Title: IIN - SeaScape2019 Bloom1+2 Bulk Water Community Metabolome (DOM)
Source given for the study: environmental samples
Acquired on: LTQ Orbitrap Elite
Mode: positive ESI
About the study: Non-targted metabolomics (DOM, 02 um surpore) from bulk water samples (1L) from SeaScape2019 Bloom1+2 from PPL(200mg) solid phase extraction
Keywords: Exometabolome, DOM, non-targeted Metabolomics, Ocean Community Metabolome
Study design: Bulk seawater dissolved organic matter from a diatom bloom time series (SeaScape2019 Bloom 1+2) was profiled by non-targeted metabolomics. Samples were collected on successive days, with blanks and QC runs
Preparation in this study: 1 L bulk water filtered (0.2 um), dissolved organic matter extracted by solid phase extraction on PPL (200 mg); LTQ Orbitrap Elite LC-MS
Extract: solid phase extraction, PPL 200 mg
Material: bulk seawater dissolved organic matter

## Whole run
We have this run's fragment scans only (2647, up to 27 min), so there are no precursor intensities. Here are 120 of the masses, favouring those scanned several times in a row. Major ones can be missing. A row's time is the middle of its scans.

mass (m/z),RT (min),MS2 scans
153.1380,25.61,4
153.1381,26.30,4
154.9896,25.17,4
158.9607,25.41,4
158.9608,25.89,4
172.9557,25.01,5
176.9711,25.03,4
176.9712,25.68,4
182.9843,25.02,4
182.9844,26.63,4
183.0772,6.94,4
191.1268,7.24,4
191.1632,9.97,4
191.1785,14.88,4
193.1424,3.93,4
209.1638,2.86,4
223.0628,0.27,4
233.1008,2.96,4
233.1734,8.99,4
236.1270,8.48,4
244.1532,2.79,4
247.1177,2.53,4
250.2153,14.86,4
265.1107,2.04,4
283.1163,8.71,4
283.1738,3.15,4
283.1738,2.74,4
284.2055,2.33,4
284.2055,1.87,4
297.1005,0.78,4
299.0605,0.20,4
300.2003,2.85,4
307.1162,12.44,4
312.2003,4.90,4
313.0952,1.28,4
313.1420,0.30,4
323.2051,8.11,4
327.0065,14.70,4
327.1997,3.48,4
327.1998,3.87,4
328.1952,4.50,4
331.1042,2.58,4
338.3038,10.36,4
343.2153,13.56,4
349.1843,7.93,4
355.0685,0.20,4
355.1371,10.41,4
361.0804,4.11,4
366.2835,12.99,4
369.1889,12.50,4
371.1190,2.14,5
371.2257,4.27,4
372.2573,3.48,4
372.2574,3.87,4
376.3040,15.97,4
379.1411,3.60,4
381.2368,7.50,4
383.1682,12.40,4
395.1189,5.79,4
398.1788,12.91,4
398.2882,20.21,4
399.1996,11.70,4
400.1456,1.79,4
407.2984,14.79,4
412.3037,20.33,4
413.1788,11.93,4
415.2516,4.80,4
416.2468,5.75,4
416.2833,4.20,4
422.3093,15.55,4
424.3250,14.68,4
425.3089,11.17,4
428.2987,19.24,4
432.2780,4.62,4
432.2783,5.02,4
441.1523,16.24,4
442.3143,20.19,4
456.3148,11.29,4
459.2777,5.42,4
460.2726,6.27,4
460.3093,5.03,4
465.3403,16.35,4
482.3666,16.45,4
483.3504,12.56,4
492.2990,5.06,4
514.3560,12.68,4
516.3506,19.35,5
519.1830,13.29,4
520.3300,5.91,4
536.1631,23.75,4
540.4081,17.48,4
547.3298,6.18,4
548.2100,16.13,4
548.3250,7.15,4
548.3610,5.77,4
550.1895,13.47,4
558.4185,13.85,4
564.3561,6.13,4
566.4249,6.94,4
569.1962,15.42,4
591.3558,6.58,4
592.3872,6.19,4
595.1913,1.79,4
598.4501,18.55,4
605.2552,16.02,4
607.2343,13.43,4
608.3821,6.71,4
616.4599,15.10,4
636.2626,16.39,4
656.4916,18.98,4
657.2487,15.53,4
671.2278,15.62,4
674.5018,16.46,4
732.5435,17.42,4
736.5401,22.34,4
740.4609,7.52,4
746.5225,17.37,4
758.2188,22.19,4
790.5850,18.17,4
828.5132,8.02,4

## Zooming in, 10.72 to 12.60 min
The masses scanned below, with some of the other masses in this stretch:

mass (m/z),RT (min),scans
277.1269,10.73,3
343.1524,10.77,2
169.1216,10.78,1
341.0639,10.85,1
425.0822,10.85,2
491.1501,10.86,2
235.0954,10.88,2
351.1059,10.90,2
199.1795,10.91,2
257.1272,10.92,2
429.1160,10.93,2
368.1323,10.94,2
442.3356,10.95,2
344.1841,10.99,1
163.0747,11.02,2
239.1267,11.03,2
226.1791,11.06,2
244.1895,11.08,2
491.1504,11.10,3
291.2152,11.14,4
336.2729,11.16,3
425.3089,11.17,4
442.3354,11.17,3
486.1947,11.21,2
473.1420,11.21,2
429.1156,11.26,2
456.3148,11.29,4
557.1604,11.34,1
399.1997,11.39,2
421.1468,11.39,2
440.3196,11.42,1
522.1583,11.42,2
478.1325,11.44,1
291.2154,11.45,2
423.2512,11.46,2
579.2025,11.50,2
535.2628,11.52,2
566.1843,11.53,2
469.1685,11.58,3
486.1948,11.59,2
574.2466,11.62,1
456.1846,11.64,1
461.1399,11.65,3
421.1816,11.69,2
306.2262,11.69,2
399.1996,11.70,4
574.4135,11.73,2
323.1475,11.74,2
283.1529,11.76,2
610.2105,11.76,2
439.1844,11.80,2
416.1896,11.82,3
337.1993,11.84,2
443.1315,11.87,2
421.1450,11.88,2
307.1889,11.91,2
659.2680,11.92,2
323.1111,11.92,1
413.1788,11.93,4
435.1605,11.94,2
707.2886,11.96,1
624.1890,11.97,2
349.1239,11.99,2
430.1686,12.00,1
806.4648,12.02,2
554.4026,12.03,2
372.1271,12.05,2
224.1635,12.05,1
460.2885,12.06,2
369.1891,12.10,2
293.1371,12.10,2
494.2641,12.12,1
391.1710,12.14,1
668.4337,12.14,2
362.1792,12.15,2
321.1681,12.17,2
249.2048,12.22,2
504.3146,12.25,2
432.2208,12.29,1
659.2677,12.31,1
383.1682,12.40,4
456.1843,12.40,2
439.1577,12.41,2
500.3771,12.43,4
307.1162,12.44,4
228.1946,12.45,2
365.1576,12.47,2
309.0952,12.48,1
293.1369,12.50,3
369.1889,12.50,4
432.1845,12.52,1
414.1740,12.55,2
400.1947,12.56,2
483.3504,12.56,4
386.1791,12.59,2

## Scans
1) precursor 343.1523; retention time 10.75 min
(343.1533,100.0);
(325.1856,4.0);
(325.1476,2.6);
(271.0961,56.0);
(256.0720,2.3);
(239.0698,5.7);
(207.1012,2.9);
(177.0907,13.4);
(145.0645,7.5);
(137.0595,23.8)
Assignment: Ion formula C20H23O5+; adduct and structure open. (p = 1.00).
Peak assignments:
  343.1533 precursor
  271.0961 C16H15O4+ loss of C4H8O
  239.0698 C15H11O3+ loss of C5H12O2
  207.1012 C12H15O3+ loss of C8H8O2
  177.0907 C11H13O2+ loss of C9H10O3
  145.0645 C10H9O+ loss of C10H14O4
  137.0595 C8H9O2+

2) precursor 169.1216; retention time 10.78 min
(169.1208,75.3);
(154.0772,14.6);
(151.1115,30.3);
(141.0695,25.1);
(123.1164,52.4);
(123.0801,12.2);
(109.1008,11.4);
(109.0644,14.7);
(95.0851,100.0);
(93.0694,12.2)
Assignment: Ion formula C10H17O2+; adduct and structure open. (p = 1.00).
Peak assignments:
  169.1208 precursor
  151.1115 C10H15O+ loss of H2O
  123.1164 C9H15+ loss of CH2O2
  123.0801 C8H11O+ loss of C2H6O
  109.1008 C8H13+ loss of C2H4O2
  109.0644 C7H9O+ loss of C3H8O
  95.0851 C7H11+ loss of C3H6O2
  93.0694 C7H9+ loss of C3H8O2

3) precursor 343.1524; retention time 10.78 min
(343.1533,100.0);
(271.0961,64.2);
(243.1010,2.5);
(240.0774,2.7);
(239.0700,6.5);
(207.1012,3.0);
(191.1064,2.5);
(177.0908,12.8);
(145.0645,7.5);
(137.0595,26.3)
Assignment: Ion formula C20H23O5+; adduct and structure open. (p = 1.00).
Peak assignments:
  343.1533 precursor
  271.0961 C16H15O4+ loss of C4H8O
  239.0700 C15H11O3+ loss of C5H12O2
  207.1012 C12H15O3+ loss of C8H8O2
  177.0908 C11H13O2+ loss of C9H10O3
  145.0645 C10H9O+ loss of C10H14O4
  137.0595 C8H9O2+

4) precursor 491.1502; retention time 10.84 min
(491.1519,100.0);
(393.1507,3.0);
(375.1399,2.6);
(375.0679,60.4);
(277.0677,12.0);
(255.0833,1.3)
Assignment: Ion C22H28NaO11+, likely [M+Na]+ of C22H28O11; structure open. (p = 0.97).
Peak assignments:
  491.1519 precursor
  393.1507 C18H26NaO8+ loss of C4H2O3
  375.1399 C18H24NaO7+ loss of C4H4O4
  375.0679 C16H16NaO9+ loss of C6H12O2
  277.0677 C12H14NaO6+

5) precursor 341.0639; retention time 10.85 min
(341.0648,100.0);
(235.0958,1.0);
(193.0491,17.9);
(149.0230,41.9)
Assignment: Ion formula C18H13O7+; adduct and structure open. (p = 0.96).
Peak assignments:
  341.0648 precursor
  193.0491 C10H9O4+ loss of C8H4O3
  149.0230 C8H5O3+ loss of C10H8O4

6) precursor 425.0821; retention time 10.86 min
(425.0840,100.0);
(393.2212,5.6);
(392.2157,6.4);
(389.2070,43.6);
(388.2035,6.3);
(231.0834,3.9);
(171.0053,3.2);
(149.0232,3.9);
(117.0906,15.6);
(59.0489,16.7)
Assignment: Tentative composition C20H18NaO9+.

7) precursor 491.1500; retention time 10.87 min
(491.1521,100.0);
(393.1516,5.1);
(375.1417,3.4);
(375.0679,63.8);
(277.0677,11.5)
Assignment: Ion C22H28NaO11+, likely [M+Na]+ of C22H28O11; structure open. (p = 0.97).
Peak assignments:
  491.1521 precursor
  393.1516 C18H26NaO8+ loss of C4H2O3
  375.0679 C16H16NaO9+ loss of C6H12O2
  277.0677 C12H14NaO6+

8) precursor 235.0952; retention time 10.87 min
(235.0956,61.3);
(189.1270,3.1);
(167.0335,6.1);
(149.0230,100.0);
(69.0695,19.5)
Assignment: Ion formula C13H15O4+; adduct and structure open. (p = 0.99).
Peak assignments:
  235.0956 precursor
  167.0335 C8H7O4+ loss of C5H8
  149.0230 C8H5O3+ loss of C5H10O
  69.0695 C5H9+ loss of C8H6O4

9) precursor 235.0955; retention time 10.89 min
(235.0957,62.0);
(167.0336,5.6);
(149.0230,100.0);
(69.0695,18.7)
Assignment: Ion formula C13H15O4+; adduct and structure open. (p = 0.99).
Peak assignments:
  235.0957 precursor
  167.0336 C8H7O4+ loss of C5H8
  149.0230 C8H5O3+ loss of C5H10O
  69.0695 C5H9+ loss of C8H6O4

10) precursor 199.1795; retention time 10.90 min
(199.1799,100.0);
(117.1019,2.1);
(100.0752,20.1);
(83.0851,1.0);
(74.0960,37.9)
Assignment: Ion C11H23N2O+, likely [M+H]+ of C11H22N2O; structure open. (p = 0.95). Class: Organic carbonic acids and derivatives.
Candidates for C11H22N2O [M+H]+, with the chance of each:
  20% 3-cyclohexyl-1,1-diethylurea, CCN(CC)C(=O)NC1CCCCC1
  80% something else
Peak assignments:
  199.1799 precursor
  117.1019 C5H13N2O+ loss of C6H10
  100.0752 C5H10NO+ loss of C6H13N
  74.0960 C4H12N+ loss of C7H11NO

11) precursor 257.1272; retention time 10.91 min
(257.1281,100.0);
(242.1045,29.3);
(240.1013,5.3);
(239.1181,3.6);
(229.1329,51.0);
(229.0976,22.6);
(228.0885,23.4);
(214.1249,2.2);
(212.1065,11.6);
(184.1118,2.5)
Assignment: Ion formula C15H17N2O2+; adduct and structure open. (p = 1.00).
Peak assignments:
  257.1281 precursor
  242.1045 C14H14N2O2+•
  240.1013 C15H14NO2+ loss of NH3
  239.1181 C15H15N2O+ loss of H2O
  229.1329 C14H17N2O+ loss of CO
  228.0885 C13H12N2O2+•
  212.1065 C14H14NO+ loss of CH3NO
  184.1118 C13H14N+ loss of C2H3NO2

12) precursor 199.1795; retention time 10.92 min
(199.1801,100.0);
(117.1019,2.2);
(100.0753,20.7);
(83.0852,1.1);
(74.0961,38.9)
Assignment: Ion C11H23N2O+, likely [M+H]+ of C11H22N2O; structure open. (p = 0.96). Class: Organic carbonic acids and derivatives.
Candidates for C11H22N2O [M+H]+, with the chance of each:
  20% 3-cyclohexyl-1,1-diethylurea, CCN(CC)C(=O)NC1CCCCC1
  80% something else
Peak assignments:
  199.1801 precursor
  117.1019 C5H13N2O+ loss of C6H10
  100.0753 C5H10NO+ loss of C6H13N
  74.0961 C4H12N+ loss of C7H11NO

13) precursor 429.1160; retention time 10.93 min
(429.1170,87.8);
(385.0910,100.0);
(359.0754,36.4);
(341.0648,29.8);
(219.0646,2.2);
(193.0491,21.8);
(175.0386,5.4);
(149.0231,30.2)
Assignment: Ion formula C22H21O9+; adduct and structure open. (p = 0.99).
Peak assignments:
  429.1170 precursor
  385.0910 C20H17O8+ loss of C2H4O
  359.0754 C18H15O8+ loss of C4H6O
  341.0648 C18H13O7+ loss of C4H8O2
  193.0491 C10H9O4+
  175.0386 C10H7O3+
  149.0231 C8H5O3+

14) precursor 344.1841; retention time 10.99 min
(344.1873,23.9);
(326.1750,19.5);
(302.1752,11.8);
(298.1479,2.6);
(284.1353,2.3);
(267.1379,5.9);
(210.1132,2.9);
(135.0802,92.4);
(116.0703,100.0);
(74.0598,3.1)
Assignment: Ion formula C20H26NO4+; adduct and structure open. (p = 1.00).
Peak assignments:
  344.1873 precursor
  326.1750 C20H24NO3+ loss of H2O
  302.1752 C18H24NO3+ loss of C2H2O
  267.1379 C18H19O2+ loss of C2H7NO2
  135.0802 C9H11O+
  116.0703 C5H10NO2+

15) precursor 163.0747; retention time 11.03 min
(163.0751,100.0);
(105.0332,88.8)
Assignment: Ion C10H11O2+, likely [M+H]+ of C10H10O2; structure open. (p = 0.91).
Candidates for C10H10O2 [M+H]+, with the chance of each:
  18% Allyl benzoate, C=CCOC(=O)c1ccccc1
  9% Benzoylacetone, CC(=O)CC(=O)c1ccccc1
  73% something else
Peak assignments:
  163.0751 precursor
  105.0332 C7H5O+ loss of C3H6O

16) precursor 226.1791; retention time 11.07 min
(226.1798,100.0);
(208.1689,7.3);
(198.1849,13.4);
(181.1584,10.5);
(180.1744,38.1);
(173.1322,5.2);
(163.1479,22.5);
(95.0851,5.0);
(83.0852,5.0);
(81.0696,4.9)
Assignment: Ion formula C13H24NO2+; adduct and structure open. (p = 1.00).
Peak assignments:
  226.1798 precursor
  208.1689 C13H22NO+ loss of H2O
  198.1849 C12H24NO+ loss of CO
  181.1584 C12H21O+ loss of CH3NO
  180.1744 C12H22N+ loss of CH2O2
  173.1322 C13H17+ loss of 2 H2O + NH3
  163.1479 C12H19+ loss of CH5NO2
  95.0851 C7H11+ loss of C6H13NO2
  83.0852 C6H11+ loss of C7H13NO2
  81.0696 C6H9+ loss of C7H15NO2

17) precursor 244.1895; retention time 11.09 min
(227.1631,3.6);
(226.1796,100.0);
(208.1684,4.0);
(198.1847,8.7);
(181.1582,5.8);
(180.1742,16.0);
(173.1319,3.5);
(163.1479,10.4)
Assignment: Ion C13H26NO3+, likely [M+H]+ of C13H25NO3; structure open. (p = 0.96).
Candidates for C13H25NO3 [M+H]+, with the chance of each:
  21% 13-amino-13-oxotridecanoic acid, NC(=O)CCCCCCCCCCCC(=O)O (in silico)
  79% something else
Peak assignments:
  226.1796 C13H24NO2+ loss of H2O
  198.1847 C12H24NO+ loss of CH2O2
  181.1582 C12H21O+ loss of CH5NO2
  180.1742 C12H22N+ loss of CH2O2 + H2O
  163.1479 C12H19+

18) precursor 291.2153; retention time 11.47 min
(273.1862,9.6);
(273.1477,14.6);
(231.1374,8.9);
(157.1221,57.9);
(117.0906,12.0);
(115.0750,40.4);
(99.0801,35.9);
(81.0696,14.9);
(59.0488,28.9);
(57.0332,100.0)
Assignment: [M+H]+ of C15H30O5; a weak lead is C=CCOCC(C)OCC(C)OCC(C)OCC(C)O or something close to it. (p = 0.50).
Candidates for C15H30O5 [M+H]+, with the chance of each:
  40% C=CCOCC(C)OCC(C)OCC(C)OCC(C)O
  18% 2-[2-[2-(2-prop-2-enoxypropoxy)propoxy]propoxy]propan-1-ol, C=CCOC(C)COC(C)COC(C)COC(C)CO
  42% something else
Peak assignments:
  157.1221 C9H17O2+ loss of C6H14O3
  117.0906 C6H13O2+ loss of C9H18O3
  115.0750 C6H11O2+ loss of C9H20O3
  99.0801 C6H11O+ loss of C9H20O4
  81.0696 C6H9+
  59.0488 C3H7O+
  57.0332 C3H5O+

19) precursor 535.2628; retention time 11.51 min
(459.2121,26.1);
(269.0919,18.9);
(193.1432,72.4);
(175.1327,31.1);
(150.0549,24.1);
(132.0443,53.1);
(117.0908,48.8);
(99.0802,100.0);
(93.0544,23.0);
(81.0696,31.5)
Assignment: Ion C27H39N2O9+, likely [M+H]+ of C27H38N2O9; structure open. (p = 0.76).
Peak assignments:
  459.2121 C24H31N2O7+ loss of C3H8O2
  269.0919 C15H13N2O3+
  193.1432 C9H21O4+
  175.1327 C9H19O3+
  150.0549 C8H8NO2+
  132.0443 C8H6NO+
  117.0908 C6H13O2+
  99.0802 C6H11O+
  93.0544 C3H9O3+
  81.0696 C6H9+

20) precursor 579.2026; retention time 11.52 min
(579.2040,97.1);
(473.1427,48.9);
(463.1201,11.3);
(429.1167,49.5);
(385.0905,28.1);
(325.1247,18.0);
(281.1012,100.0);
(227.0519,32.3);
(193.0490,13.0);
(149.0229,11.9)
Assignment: Ion C26H36NaO13+, likely [M+Na]+ of C26H36O13; structure open. This scan alone may not settle the call. (p = 0.82).
Peak assignments:
  579.2040 precursor
  473.1427 C24H25O10+
  463.1201 C20H24NaO11+ loss of C6H12O2
  325.1247 C14H22NaO7+
  281.1012 C14H17O6+
  227.0519 C8H12NaO6+
  193.0490 C10H9O4+
  149.0229 C8H5O3+

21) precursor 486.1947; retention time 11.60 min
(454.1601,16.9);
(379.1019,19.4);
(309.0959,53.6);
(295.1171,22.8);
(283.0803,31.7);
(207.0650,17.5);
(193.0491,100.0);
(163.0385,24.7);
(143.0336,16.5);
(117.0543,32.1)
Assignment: Ion C22H32NO11+, likely [M+NH4]+ of C22H28O11; structure open. (p = 0.90).
Peak assignments:
  309.0959 C15H17O7+ loss of C7H15NO4
  295.1171 C15H19O6+ loss of C7H13NO5
  283.0803 C13H15O7+
  207.0650 C11H11O4+
  193.0491 C10H9O4+
  163.0385 C9H7O3+
  143.0336 C6H7O4+
  117.0543 C5H9O3+

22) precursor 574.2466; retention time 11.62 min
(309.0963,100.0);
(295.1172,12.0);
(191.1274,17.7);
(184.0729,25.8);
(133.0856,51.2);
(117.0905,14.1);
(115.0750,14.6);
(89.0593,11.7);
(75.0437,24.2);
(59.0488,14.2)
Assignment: Ion C26H40NO13+, likely [M+NH4]+ of C26H36O13; structure open. This scan alone may not settle the call. (p = 0.77).
Peak assignments:
  309.0963 C15H17O7+
  295.1172 C15H19O6+
  191.1274 C9H19O4+
  133.0856 C6H13O3+
  117.0905 C6H13O2+
  115.0750 C6H11O2+
  89.0593 C4H9O2+
  75.0437 C3H7O2+
  59.0488 C3H7O+

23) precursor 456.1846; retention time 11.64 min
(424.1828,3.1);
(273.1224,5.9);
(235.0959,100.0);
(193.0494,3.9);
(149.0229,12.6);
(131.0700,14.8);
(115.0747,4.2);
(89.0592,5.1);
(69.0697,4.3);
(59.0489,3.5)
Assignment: Ranked ion formulas (unconfirmed): C21H30NO10+, score 0.74. If right, neutral C21H26O10, [M+NH4]+. If C21H30NO10+: peaks explained: 235.0959 C13H15O4+, 149.0229 C8H5O3+, 131.0700 C6H11O3+, 115.0747 C6H11O2+, 89.0592 C4H9O2+, 69.0697 C5H9+.

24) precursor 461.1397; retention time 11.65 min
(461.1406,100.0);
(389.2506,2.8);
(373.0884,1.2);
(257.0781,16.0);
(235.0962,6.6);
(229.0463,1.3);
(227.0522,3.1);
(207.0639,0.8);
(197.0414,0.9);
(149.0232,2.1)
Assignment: Ion C21H26NaO10+, likely [M+Na]+ of C21H26O10; structure open. (p = 0.85).
Peak assignments:
  461.1406 precursor
  373.0884 C17H18NaO8+ loss of C4H8O2
  257.0781 C13H14NaO4+
  235.0962 C13H15O4+
  229.0463 C11H10NaO4+
  227.0522 C8H12NaO6+
  207.0639 C11H11O4+
  197.0414 C7H10NaO5+
  149.0232 C8H5O3+

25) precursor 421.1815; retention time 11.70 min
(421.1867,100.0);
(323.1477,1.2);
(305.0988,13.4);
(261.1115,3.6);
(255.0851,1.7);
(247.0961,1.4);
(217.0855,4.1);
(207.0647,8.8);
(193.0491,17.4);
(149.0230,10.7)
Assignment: Ranked ion formulas (unconfirmed): C20H30NaO8+, score 0.53. If right, neutral C20H30O8, [M+Na]+. If C20H30NaO8+: assigned product ions: 323.1477 C17H23O6+, 305.0988 C14H18NaO6+, 261.1115 C15H17O4+, 255.0851 C12H15O6+, 247.0961 C14H15O4+, 217.0855 C13H13O3+, 207.0647 C11H11O4+, 193.0491 C10H9O4+, 149.0230 C8H5O3+.

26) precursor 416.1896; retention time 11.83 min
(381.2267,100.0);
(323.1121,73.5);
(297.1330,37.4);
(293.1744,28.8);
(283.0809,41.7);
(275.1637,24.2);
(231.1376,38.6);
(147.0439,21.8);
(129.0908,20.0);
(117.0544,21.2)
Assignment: Tentative composition C19H30NO9+. This scan alone may not settle the call. (p = 0.68).
Peak assignments:
  323.1121 C16H19O7+
  297.1330 C15H21O6+ loss of C4H9NO3
  293.1744 C17H25O4+ loss of C2H5NO5
  283.0809 C13H15O7+ loss of C6H15NO2
  275.1637 C17H23O3+ loss of C2H7NO6
  231.1376 C15H19O2+ loss of C4H11NO7
  147.0439 C9H7O2+
  129.0908 C7H13O2+
  117.0544 C5H9O3+

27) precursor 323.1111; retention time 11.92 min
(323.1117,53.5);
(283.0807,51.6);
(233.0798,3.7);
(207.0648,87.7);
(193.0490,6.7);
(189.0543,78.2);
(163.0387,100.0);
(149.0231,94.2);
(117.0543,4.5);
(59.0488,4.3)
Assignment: Tentative composition C16H19O7+. (p = 0.74).
Peak assignments:
  323.1117 precursor
  283.0807 C13H15O7+ loss of C3H4
  207.0648 C11H11O4+ loss of C5H8O3
  193.0490 C10H9O4+ loss of C6H10O3
  189.0543 C11H9O3+ loss of C5H10O4
  163.0387 C9H7O3+ loss of C7H12O4
  149.0231 C8H5O3+ loss of C8H14O4
  117.0543 C5H9O3+
  59.0488 C3H7O+

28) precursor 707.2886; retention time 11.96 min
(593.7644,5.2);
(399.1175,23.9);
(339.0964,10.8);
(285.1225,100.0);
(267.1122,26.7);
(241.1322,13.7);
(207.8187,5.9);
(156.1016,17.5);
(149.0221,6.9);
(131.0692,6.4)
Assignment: By mass alone: 156.1016 C8H14NO2+. Ranked ion formulas (unconfirmed): C37H47N4O6S2+, score 0.17.

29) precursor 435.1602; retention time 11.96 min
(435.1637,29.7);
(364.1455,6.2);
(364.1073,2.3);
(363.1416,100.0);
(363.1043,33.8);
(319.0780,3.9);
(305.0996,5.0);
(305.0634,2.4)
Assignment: Ion C20H28NaO9+, likely [M+Na]+ of C20H28O9; structure open. (p = 0.76). Class: Benzene and substituted derivatives.
Peak assignments:
  435.1637 precursor
  363.1043 C16H20NaO8+ loss of C4H8O
  305.0996 C14H18NaO6+ loss of C6H10O3

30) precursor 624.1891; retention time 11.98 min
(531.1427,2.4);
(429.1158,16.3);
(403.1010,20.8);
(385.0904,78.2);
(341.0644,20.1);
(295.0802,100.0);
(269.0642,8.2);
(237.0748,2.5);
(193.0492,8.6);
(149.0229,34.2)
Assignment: Ion C28H34NO15+, likely [M+NH4]+ of C28H30O15; structure open. (p = 0.96).
Peak assignments:
  429.1158 C22H21O9+ loss of C6H13NO6
  403.1010 C20H19O9+
  385.0904 C20H17O8+
  341.0644 C18H13O7+
  295.0802 C14H15O7+
  269.0642 C12H13O7+
  193.0492 C10H9O4+
  149.0229 C8H5O3+

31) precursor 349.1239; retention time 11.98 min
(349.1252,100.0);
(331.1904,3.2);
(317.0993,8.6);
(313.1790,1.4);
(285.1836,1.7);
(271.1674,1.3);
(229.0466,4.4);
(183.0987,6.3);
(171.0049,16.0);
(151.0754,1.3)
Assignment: Ion C16H22NaO7+, likely [M+Na]+ of C16H22O7; structure open. (p = 0.96).
Peak assignments:
  349.1252 precursor
  317.0993 C15H18NaO6+ loss of CH4O
  229.0466 C11H10NaO4+ loss of C5H12O3
  183.0987 C8H16NaO3+ loss of C8H6O4
  151.0754 C9H11O2+ loss of C7H11NaO5

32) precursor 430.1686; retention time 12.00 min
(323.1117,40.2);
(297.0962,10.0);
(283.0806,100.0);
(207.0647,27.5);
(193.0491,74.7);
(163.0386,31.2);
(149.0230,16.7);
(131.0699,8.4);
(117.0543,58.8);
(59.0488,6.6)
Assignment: Ion C19H28NO10+, likely [M+NH4]+ of C19H24O10; structure open. (p = 0.97).
Peak assignments:
  323.1117 C16H19O7+ loss of C3H9NO3
  297.0962 C14H17O7+ loss of C5H11NO3
  283.0806 C13H15O7+ loss of C6H13NO3
  207.0647 C11H11O4+
  193.0491 C10H9O4+
  163.0386 C9H7O3+
  149.0230 C8H5O3+
  131.0699 C6H11O3+
  117.0543 C5H9O3+
  59.0488 C3H7O+

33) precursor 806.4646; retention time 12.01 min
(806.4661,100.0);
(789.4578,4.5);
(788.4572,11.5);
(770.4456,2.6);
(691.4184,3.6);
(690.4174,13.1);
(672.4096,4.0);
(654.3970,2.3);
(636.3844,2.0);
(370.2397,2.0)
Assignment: Neutral losses: H2O to 788.4572, 2 H2O to 770.4456.

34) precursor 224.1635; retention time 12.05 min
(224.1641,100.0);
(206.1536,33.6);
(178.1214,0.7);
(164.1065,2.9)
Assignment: Ion C13H22NO2+, likely [M+H]+ of C13H21NO2; structure open. (p = 0.87).
Peak assignments:
  224.1641 precursor
  206.1536 C13H20NO+ loss of H2O
  164.1065 C10H14NO+ loss of C3H8O

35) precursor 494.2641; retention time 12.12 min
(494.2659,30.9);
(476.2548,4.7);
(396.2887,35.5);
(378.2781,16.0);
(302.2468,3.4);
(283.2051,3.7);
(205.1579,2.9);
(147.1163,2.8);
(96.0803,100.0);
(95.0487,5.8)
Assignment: Neutral losses: H3PO4 to 396.2887. By mass alone: 96.0803 C6H10N+, 95.0487 C6H7O+. Ranked ion formulas (unconfirmed): C27H41ClNO5+, score 0.08.

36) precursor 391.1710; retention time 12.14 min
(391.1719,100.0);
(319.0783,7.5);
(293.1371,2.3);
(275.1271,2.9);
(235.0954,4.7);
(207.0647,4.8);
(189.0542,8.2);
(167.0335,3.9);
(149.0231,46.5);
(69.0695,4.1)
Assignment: Tentative composition C19H28NaO7+. (p = 0.53).
Peak assignments:
  391.1719 precursor
  319.0783 C14H16NaO7+ loss of C5H12
  293.1371 C16H21O5+ loss of C3H7NaO2
  275.1271 C16H19O4+
  235.0954 C13H15O4+ loss of C6H13NaO3
  207.0647 C11H11O4+ loss of C8H17NaO3
  189.0542 C11H9O3+
  167.0335 C8H7O4+
  149.0231 C8H5O3+
  69.0695 C5H9+

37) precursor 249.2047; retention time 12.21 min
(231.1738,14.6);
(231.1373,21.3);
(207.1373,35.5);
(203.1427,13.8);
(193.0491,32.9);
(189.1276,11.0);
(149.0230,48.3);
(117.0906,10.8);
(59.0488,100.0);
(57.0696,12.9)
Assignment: Ion C13H29O4+, likely [M+H]+ of C13H28O4; structure open.

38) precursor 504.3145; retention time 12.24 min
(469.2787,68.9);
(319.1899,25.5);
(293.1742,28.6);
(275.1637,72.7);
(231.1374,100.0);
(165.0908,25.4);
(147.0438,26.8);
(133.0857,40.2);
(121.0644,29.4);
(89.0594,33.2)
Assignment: Ion C25H46NO9+, likely [M+NH4]+ of C25H42O9; structure open. (p = 0.79).
Peak assignments:
  469.2787 C25H41O8+ loss of H2O + NH3
  275.1637 C17H23O3+
  231.1374 C15H19O2+
  165.0908 C10H13O2+
  147.0438 C9H7O2+
  133.0857 C6H13O3+
  121.0644 C8H9O+
  89.0594 C4H9O2+

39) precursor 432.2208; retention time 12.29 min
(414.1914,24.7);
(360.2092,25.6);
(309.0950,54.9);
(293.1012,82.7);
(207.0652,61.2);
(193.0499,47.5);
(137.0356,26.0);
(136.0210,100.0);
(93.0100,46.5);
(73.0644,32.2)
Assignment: Tentative composition C20H34NO9+.

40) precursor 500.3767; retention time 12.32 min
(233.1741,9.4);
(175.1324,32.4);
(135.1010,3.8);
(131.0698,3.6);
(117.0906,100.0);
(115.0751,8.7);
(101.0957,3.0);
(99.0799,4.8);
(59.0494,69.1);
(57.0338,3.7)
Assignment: Likely PPG (8), CC(O)COC(C)COC(C)COC(C)COC(C)COC(C)COC(C)COC(C)CO (C24H50O9, [M+NH4]+). (p = 0.71). Class: Organooxygen compounds.
Candidates for C24H50O9 [M+NH4]+, with the chance of each:
  71% PPG (8), CC(O)COC(C)COC(C)COC(C)COC(C)COC(C)COC(C)COC(C)CO
  6% CC(O)COC(C)COC(C)COC(C)COCC(C)OCC(C)OCC(C)OCC(C)O
  23% something else
Peak assignments:
  233.1741 C12H25O4+
  175.1324 C9H19O3+
  117.0906 C6H13O2+
  115.0751 C6H11O2+
  99.0799 C6H11O+
  59.0494 C3H7O+

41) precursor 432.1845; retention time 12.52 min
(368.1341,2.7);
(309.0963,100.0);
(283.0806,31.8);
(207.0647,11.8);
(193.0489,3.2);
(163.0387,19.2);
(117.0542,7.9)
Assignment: Ion C19H30NO10+, likely [M+NH4]+ of C19H26O10; structure open. Some main peaks are unassigned, so the spectrum may be mixed.

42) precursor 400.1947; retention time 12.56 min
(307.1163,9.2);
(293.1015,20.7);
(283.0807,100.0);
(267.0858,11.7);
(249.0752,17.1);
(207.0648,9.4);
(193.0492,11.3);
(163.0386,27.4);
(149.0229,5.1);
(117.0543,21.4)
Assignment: Ion C19H30NO8+, likely [M+NH4]+ of C19H26O8; structure open. (p = 0.71).
Peak assignments:
  307.1163 C16H19O6+
  283.0807 C13H15O7+ loss of C6H15NO
  267.0858 C13H15O6+ loss of C6H15NO2
  207.0648 C11H11O4+ loss of C8H19NO4
  193.0492 C10H9O4+
  163.0386 C9H7O3+
  149.0229 C8H5O3+
  117.0543 C5H9O3+

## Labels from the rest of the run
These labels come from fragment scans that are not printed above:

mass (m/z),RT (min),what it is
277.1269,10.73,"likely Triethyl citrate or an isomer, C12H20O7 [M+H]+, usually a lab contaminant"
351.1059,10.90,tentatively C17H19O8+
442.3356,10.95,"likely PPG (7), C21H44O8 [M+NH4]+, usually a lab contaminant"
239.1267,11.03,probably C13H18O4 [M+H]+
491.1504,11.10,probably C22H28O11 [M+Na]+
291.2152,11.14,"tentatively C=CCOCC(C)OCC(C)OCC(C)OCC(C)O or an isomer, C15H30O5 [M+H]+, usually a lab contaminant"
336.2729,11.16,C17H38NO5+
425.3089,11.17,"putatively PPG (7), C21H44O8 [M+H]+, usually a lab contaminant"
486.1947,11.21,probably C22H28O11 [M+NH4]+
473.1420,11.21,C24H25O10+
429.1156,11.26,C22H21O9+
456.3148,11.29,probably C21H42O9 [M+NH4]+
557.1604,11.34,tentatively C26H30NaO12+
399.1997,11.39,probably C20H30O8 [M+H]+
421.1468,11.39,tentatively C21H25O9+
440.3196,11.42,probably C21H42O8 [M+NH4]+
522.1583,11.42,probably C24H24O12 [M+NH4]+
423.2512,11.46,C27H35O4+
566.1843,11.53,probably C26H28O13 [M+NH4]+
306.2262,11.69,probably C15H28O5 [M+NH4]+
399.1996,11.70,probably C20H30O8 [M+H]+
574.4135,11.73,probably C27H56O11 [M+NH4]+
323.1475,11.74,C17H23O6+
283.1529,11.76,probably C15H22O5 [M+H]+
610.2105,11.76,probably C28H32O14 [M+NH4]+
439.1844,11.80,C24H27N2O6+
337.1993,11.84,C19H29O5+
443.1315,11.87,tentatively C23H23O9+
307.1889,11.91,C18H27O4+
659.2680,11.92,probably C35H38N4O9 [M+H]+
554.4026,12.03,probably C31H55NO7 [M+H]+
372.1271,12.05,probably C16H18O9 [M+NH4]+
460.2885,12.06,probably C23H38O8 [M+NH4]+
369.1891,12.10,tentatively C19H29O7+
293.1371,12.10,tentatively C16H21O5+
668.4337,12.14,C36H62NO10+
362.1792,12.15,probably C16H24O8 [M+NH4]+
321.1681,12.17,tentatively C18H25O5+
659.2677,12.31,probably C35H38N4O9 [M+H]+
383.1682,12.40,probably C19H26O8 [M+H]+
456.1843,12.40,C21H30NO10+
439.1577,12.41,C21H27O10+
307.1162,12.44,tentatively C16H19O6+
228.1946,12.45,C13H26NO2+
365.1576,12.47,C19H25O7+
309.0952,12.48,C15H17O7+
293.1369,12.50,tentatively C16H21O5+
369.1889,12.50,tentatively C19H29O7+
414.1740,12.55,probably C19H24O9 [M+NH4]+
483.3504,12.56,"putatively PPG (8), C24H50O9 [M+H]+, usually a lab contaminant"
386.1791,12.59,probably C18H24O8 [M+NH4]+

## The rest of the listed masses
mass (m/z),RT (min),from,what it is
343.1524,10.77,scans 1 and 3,C20H23O5+
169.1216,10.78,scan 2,C10H17O2+
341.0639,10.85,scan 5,C18H13O7+
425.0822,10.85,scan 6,tentatively C20H18NaO9+
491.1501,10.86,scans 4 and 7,probably C22H28O11 [M+Na]+
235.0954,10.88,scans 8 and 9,C13H15O4+
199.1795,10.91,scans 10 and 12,probably C11H22N2O [M+H]+
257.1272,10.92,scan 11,C15H17N2O2+
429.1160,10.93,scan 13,C22H21O9+
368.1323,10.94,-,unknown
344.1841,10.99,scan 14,C20H26NO4+
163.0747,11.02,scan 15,probably C10H10O2 [M+H]+
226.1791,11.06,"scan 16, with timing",probably [M+H-H2O]+ of the molecule that gives 244.1895 (C13H25NO3)
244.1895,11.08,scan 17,probably C13H25NO3 [M+H]+
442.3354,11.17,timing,"probably [M+NH4]+ of the molecule that gives 425.3089 (putatively PPG (7)), usually a lab contaminant"
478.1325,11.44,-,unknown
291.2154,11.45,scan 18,"tentatively C=CCOCC(C)OCC(C)OCC(C)OCC(C)O or an isomer, C15H30O5 [M+H]+, usually a lab contaminant"
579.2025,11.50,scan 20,probably C26H36O13 [M+Na]+
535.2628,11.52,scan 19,probably C27H38N2O9 [M+H]+
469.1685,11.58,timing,probably [M+H]+ of the molecule that gives 486.1948 (C22H28O11)
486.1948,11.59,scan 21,probably C22H28O11 [M+NH4]+
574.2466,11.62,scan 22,probably C26H36O13 [M+NH4]+
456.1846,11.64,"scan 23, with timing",probably [M+NH4]+ of the molecule that gives 461.1399 (C21H26O10)
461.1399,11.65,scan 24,probably C21H26O10 [M+Na]+
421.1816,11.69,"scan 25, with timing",probably [M+Na]+ of the molecule that gives 399.1996 (C20H30O8)
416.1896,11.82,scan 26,tentatively C19H30NO9+
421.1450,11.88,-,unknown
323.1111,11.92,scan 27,tentatively C16H19O7+
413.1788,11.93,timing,probably [M+H]+ of the molecule that gives 435.1605 (C20H28O9)
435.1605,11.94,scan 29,probably C20H28O9 [M+Na]+
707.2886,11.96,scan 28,unknown
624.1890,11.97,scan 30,probably C28H30O15 [M+NH4]+
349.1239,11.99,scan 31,probably C16H22O7 [M+Na]+
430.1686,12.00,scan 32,probably C19H24O10 [M+NH4]+
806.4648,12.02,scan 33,unknown
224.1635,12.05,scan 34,probably C13H21NO2 [M+H]+
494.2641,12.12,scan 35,unknown
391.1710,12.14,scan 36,tentatively C19H28NaO7+
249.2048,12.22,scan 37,probably C13H28O4 [M+H]+
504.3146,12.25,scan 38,probably C25H42O9 [M+NH4]+
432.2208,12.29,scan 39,tentatively C20H34NO9+
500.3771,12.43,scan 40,"likely PPG (8), C24H50O9 [M+NH4]+, usually a lab contaminant"
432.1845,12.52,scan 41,probably C19H26O10 [M+NH4]+ (the spectrum may be mixed)
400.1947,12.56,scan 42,probably C19H26O8 [M+NH4]+

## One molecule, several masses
- At 11.08 min, 2 masses probably come from one molecule, C13H25NO3: 244.1895 [M+H]+ and 226.1791 [M+H-H2O]+.
- At 11.17 min, 2 masses probably come from one molecule, putatively PPG (7) (C21H44O8), usually a lab contaminant: 425.3089 [M+H]+ and 442.3354 [M+NH4]+.
- At 11.59 min, 2 masses probably come from one molecule, C22H28O11: 486.1948 [M+NH4]+ and 469.1685 [M+H]+.
- At 11.65 min, 2 masses probably come from one molecule, C21H26O10: 461.1399 [M+Na]+ and 456.1846 [M+NH4]+.
- At 11.70 min, 2 masses probably come from one molecule, C20H30O8: 399.1996 [M+H]+ and 421.1816 [M+Na]+.
- At 11.94 min, 2 masses probably come from one molecule, C20H28O9: 435.1605 [M+Na]+ and 413.1788 [M+H]+.